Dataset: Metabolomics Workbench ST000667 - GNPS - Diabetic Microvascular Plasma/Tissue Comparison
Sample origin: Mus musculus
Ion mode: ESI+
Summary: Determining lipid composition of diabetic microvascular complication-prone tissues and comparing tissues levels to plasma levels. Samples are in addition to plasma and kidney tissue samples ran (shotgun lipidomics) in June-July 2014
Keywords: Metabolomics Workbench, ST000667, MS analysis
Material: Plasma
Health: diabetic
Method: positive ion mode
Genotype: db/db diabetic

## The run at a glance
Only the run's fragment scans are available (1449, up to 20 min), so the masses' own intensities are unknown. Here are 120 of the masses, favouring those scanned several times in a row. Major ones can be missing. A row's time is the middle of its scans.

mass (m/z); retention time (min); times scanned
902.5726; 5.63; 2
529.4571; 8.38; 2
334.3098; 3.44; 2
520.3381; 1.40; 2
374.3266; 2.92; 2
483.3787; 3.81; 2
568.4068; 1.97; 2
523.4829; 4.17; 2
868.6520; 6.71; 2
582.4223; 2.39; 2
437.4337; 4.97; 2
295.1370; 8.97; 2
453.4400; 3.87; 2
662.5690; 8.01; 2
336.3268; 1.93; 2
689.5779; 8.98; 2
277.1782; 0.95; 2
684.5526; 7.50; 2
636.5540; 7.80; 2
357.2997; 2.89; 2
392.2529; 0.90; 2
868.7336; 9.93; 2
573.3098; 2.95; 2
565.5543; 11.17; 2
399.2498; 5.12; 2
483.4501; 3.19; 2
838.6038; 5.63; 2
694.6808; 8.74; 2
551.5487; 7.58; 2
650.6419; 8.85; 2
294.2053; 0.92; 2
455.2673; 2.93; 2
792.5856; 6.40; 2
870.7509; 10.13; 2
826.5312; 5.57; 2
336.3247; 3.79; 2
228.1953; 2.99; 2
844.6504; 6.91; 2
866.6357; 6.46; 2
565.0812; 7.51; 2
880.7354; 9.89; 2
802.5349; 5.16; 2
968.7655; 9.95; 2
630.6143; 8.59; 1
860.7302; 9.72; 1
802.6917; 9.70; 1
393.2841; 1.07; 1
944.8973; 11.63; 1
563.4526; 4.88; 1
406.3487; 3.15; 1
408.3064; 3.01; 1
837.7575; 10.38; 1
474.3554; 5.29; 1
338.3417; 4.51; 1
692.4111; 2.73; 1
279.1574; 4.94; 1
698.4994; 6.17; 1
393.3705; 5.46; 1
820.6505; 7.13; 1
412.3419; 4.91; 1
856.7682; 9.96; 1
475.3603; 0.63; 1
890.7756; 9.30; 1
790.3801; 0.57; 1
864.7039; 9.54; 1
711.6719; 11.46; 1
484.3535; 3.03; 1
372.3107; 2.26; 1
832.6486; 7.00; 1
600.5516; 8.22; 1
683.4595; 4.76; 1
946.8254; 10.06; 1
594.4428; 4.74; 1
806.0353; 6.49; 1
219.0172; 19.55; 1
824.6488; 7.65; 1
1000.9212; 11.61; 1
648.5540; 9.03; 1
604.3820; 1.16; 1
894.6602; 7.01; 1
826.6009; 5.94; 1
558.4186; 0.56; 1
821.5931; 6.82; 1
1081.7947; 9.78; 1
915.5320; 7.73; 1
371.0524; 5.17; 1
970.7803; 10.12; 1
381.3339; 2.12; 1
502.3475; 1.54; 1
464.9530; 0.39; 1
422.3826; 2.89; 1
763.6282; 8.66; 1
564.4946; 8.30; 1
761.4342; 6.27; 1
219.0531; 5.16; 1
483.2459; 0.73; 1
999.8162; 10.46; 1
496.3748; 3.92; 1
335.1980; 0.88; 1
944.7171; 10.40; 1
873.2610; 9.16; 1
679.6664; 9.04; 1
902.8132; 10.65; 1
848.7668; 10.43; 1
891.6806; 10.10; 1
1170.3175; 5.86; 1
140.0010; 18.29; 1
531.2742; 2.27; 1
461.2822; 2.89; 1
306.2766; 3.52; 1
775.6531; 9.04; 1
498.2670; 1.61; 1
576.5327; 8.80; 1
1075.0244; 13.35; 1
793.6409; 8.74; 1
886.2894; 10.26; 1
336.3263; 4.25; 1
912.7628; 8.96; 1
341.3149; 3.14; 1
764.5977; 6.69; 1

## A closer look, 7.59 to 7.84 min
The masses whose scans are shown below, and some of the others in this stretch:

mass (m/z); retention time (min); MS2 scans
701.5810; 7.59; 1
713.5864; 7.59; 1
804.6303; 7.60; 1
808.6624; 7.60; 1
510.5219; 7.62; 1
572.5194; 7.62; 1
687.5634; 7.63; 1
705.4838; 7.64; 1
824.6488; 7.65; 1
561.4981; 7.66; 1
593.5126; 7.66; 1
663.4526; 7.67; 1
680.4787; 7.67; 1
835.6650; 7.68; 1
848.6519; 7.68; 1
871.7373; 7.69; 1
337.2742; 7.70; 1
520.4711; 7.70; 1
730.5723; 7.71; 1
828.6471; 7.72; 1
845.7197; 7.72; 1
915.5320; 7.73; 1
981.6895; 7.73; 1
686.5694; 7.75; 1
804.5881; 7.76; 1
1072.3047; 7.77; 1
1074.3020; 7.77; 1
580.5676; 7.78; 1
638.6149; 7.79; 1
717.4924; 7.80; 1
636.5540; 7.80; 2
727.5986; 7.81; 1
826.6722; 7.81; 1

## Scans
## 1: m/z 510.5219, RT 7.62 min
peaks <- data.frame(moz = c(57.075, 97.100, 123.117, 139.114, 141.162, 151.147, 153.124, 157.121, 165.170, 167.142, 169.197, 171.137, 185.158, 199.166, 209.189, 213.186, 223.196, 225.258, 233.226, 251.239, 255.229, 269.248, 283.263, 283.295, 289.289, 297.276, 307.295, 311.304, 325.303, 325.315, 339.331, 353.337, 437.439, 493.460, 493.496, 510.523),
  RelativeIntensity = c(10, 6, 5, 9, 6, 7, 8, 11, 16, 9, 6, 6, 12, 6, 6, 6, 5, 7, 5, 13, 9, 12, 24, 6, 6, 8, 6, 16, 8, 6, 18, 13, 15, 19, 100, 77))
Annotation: Best ion formula, uncertain: C33H68NO2+. (p = 0.81).
Chance of each structure for C33H64O2 [M+NH4]+: Tritriacontane-16,18-dione, CCCCCCCCCCCCCCCC(=O)CC(=O)CCCCCCCCCCCCCCC (0.21); pentadecyl (Z)-octadec-9-enoate, CCCCCCCCC=CCCCCCCCC(=O)OCCCCCCCCCCCCCCC (0.08); Tritriacontane-12,14-dione, CCCCCCCCCCCCCCCCCCCC(=O)CC(=O)CCCCCCCCCCC (0.03); other (0.68)
Peak assignments: 123.117: C9H15+; 151.147: C11H19+; 167.142: C11H19O+; 171.137: C10H19O2+; 209.189: C14H25O+; 213.186: C13H25O2+; 225.258: C16H33+; 233.226: C17H29+; 269.248: C17H33O2+; 283.263: C18H35O2+; 493.496: C33H65O2+ loss of NH3; 510.523: C33H68NO2+ (precursor)

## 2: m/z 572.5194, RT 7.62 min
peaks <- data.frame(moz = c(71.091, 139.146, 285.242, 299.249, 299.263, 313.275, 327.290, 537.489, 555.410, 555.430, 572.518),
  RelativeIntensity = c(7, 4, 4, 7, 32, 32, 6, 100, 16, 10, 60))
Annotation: Formula candidates: C34H70NO5+, score 0.39. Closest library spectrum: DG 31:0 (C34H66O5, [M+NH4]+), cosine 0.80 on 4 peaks; too weak to name it.

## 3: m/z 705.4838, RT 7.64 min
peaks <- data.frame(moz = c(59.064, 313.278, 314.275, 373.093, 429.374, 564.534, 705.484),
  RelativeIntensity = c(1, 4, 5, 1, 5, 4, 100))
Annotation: Best ion formula, uncertain: C43H70KO5+. Another ion of the same compound would help confirm this.

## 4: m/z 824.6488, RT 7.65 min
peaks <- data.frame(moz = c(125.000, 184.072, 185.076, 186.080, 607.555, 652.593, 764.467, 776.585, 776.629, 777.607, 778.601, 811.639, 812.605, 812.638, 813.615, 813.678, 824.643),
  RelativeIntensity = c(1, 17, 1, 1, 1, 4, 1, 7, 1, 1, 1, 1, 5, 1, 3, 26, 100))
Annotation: Level 3: PC O-40:4 | C48H90NO7P | [M+H]+. Sum composition; the individual chains are not resolved.
Peak assignments: 184.072: C5H15NO4P+; 824.643: C48H91NO7P+ (precursor)

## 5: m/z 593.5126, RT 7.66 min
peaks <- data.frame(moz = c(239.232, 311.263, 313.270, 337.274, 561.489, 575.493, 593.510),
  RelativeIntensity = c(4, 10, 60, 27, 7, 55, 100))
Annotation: Ion formula C37H69O5+; adduct and structure open.

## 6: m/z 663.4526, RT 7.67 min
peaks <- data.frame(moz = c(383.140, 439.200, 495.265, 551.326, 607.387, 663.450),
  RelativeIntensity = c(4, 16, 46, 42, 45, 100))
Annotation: [M+H]+ of Tris(2,4-di-tert-butylphenyl)phosphate (C42H63O4P); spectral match. CC(C)(C)c1cc(C(C)(C)C)ccc1OP(=O)(Oc1ccc(C(C)(C)C)cc1C(C)(C)C)Oc1ccc(C(C)(C)C)cc1C(C)(C)C.
Peak assignments: 383.140: C22H24O4P+; 495.265: C30H40O4P+ loss of C12H24; 551.326: C34H48O4P+ loss of C8H16; 663.450: C42H64O4P+ (precursor)

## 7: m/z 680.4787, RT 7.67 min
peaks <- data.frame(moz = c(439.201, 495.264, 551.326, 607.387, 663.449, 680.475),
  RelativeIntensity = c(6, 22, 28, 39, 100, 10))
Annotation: Elutes with scan 6, and the two masses fit one molecule, C42H63O4P, as [M+H]+ there and [M+NH4]+ here. [M+NH4]+ of C42H63O4P; probably Tris(2,4-di-tert-butylphenyl)phosphate, CC(C)(C)c1ccc(OP(=O)(Oc2ccc(C(C)(C)C)cc2C(C)(C)C)Oc2ccc(C(C)(C)C)cc2C(C)(C)C)c(C(C)(C)C)c1 or a near isomer. (p = 0.78). Likely class: Organic phosphoric acids and derivatives.
Chance of each structure for C42H63O4P [M+NH4]+: Tris(2,4-di-tert-butylphenyl)phosphate, CC(C)(C)c1ccc(OP(=O)(Oc2ccc(C(C)(C)C)cc2C(C)(C)C)Oc2ccc(C(C)(C)C)cc2C(C)(C)C)c(C(C)(C)C)c1 (0.36); tris(3,5-ditert-butylphenyl) phosphate, CC(C)(C)c1cc(OP(=O)(Oc2cc(C(C)(C)C)cc(C(C)(C)C)c2)Oc2cc(C(C)(C)C)cc(C(C)(C)C)c2)cc(C(C)(C)C)c1 (0.04); other (0.60)
Peak assignments: 439.201: C26H32O4P+; 495.264: C30H40O4P+ loss of C12H27N; 551.326: C34H48O4P+ loss of C8H19N; 607.387: C38H56O4P+ loss of C4H11N; 663.449: C42H64O4P+ loss of NH3; 680.475: C42H67NO4P+ (precursor)

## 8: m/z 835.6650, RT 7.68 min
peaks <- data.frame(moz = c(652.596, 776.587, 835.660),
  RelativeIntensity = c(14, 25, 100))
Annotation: Best ion formula, uncertain: C47H93N2NaO6P+. This scan alone may not settle the call.

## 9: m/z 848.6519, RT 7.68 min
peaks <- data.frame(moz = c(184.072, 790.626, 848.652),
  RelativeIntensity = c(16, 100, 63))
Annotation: Best ion formula, uncertain: C50H91NO7P+. (p = 0.65).
Peak assignments: 184.072: C5H15NO4P+; 790.626: C48H87O6P+•; 848.652: C50H91NO7P+ (precursor)

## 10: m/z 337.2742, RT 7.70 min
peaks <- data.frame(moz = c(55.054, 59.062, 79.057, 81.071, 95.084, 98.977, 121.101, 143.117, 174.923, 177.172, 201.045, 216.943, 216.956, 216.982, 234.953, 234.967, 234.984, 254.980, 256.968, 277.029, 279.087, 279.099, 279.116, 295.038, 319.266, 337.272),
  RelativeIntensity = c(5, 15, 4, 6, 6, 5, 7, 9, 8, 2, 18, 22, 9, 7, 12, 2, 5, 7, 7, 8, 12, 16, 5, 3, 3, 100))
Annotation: Best ion formula, uncertain: C21H37O3+. Possibly formed in the source.

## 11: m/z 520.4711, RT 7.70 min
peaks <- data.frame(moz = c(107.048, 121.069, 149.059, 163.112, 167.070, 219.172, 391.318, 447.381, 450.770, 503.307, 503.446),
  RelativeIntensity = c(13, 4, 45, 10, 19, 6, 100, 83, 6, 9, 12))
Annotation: Tentatively hexadecyl 3-(3,5-ditert-butyl-4-hydroxyphenyl)propanoate, CCCCCCCCCCCCCCCCOC(=O)CCc1cc(C(C)(C)C)c(O)c(C(C)(C)C)c1 or a related isomer (C33H58O3, [M+NH4]+). (p = 0.61).
Peak assignments: 149.059: C9H9O2+; 163.112: C11H15O+; 167.070: C9H11O3+; 391.318: C25H43O3+ loss of C8H19N; 447.381: C29H51O3+ loss of C4H11N; 503.446: C33H59O3+ loss of NH3

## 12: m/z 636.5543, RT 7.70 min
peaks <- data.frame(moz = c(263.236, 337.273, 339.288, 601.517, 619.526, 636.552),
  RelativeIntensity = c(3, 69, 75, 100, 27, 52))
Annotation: [M+NH4]+ of DG 18:1_18:2, C39H70O5 (rule-based lipid annotation).
Peak assignments: 337.273: C21H37O3+; 339.288: C21H39O3+; 601.517: C39H69O4+ loss of H2O + NH3; 619.526: C39H71O5+ loss of NH3; 636.552: C39H74NO5+ (precursor)

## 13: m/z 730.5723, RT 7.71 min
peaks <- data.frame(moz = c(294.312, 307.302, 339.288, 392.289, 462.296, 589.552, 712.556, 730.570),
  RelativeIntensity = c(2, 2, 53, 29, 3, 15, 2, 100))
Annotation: Ion formula C41H81NO7P+; adduct and structure open. (p = 1.00). Likely class: Glycerophospholipids.
Peak assignments: 339.288: C21H39O3+; 462.296: C23H45NO6P+; 589.552: C39H73O3+ loss of C2H8NO4P; 730.570: C41H81NO7P+ (precursor)

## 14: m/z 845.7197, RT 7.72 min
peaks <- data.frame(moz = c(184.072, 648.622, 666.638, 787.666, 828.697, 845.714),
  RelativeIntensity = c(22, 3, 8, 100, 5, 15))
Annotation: Probably HexCer 42:1;O3, C48H93NO9, as [M+NH4]+. This scan alone may not settle the call. (p = 0.77).
Peak assignments: 666.638: C42H84NO4+ loss of C6H13NO5; 787.666: C46H91O9+ loss of C2H6N2; 828.697: C48H94NO9+ loss of NH3; 845.714: C48H97N2O9+ (precursor)

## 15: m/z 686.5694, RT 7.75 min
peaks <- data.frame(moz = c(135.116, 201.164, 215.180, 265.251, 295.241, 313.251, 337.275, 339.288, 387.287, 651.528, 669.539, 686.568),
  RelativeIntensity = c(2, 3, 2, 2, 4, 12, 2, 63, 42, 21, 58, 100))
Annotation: Likely formula C43H72O5 ([M+NH4]+, ion C43H76NO5+). (p = 0.98).
Peak assignments: 201.164: C15H21+; 295.241: C22H31+; 313.251: C22H33O+; 339.288: C21H39O3+; 387.287: C25H39O3+; 686.568: C43H76NO5+ (precursor)

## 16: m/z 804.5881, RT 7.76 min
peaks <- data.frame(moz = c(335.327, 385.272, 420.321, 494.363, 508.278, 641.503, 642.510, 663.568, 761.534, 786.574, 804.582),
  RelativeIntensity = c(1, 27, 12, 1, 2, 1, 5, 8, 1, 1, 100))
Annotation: Level 3: related to PE O-40:7, with +C2H4 (+28.0313 Da). Formula C47H82NO7P, [M+H]+. Treat the relationship as a lead only.
Peak assignments: 420.321: C26H44O4+•; 804.582: C47H83NO7P+ (precursor)

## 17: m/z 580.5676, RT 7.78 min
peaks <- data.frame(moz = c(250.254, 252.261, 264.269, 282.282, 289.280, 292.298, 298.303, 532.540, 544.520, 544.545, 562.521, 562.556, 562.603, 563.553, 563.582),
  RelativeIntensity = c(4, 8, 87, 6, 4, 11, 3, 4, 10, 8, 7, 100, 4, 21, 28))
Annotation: Formula candidates: C37H74NO3+, score 0.78. Top candidate: [M+H]+ of C37H73NO3. If C37H74NO3+: fragments: 562.556 C37H72NO2+, 544.545 C37H70NO+, 264.269 C18H34N+, 250.254 C17H32N+.

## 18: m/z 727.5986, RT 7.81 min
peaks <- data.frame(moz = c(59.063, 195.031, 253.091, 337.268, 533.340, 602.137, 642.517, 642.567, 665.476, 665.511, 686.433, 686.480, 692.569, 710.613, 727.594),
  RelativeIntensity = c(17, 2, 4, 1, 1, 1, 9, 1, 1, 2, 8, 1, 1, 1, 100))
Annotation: Best ion formula, uncertain: C45H79N2O5+. Another ion of the same compound would help confirm this.

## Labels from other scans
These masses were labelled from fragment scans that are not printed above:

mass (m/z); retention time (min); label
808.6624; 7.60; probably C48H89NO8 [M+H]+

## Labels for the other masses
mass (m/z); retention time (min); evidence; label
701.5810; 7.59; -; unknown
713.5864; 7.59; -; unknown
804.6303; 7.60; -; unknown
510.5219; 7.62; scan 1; tentatively C33H68NO2+
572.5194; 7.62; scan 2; unknown
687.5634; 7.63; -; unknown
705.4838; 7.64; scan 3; tentatively C43H70KO5+
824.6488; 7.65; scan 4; PC O-40:4, C48H90NO7P [M+H]+
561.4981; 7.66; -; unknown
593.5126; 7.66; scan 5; probably C37H69O5+
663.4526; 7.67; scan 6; putatively Tris(2,4-di-tert-butylphenyl)phosphate, C42H63O4P [M+H]+, usually a lab contaminant
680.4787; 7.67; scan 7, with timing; probably [M+NH4]+ of the molecule that gives 663.4526 (putatively Tris(2,4-di-tert-butylphenyl)phosphate), usually a lab contaminant
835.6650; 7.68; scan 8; tentatively C47H93N2NaO6P+
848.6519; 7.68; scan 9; tentatively C50H91NO7P+
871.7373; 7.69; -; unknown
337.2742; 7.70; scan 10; tentatively C21H37O3+
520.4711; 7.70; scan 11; tentatively hexadecyl 3-(3,5-ditert-butyl-4-hydroxyphenyl)propanoate or an isomer, C33H58O3 [M+NH4]+, usually a lab contaminant
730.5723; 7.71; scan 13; C41H81NO7P+
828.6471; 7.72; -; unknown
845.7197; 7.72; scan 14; likely HexCer 42:1;O3, C48H93NO9 [M+NH4]+
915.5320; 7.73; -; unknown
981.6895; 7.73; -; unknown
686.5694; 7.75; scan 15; probably C43H72O5 [M+NH4]+
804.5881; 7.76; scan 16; probably C47H82NO7P [M+H]+
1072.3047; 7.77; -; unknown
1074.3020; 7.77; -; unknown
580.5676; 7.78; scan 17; unknown
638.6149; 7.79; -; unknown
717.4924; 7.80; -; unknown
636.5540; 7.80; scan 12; DG 18:1_18:2, C39H70O5 [M+NH4]+
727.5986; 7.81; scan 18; tentatively C45H79N2O5+
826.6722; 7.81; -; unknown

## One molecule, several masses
- At 7.67 min, 2 masses probably come from one molecule, putatively Tris(2,4-di-tert-butylphenyl)phosphate (C42H63O4P), usually a lab contaminant: 663.4526 [M+H]+ and 680.4787 [M+NH4]+.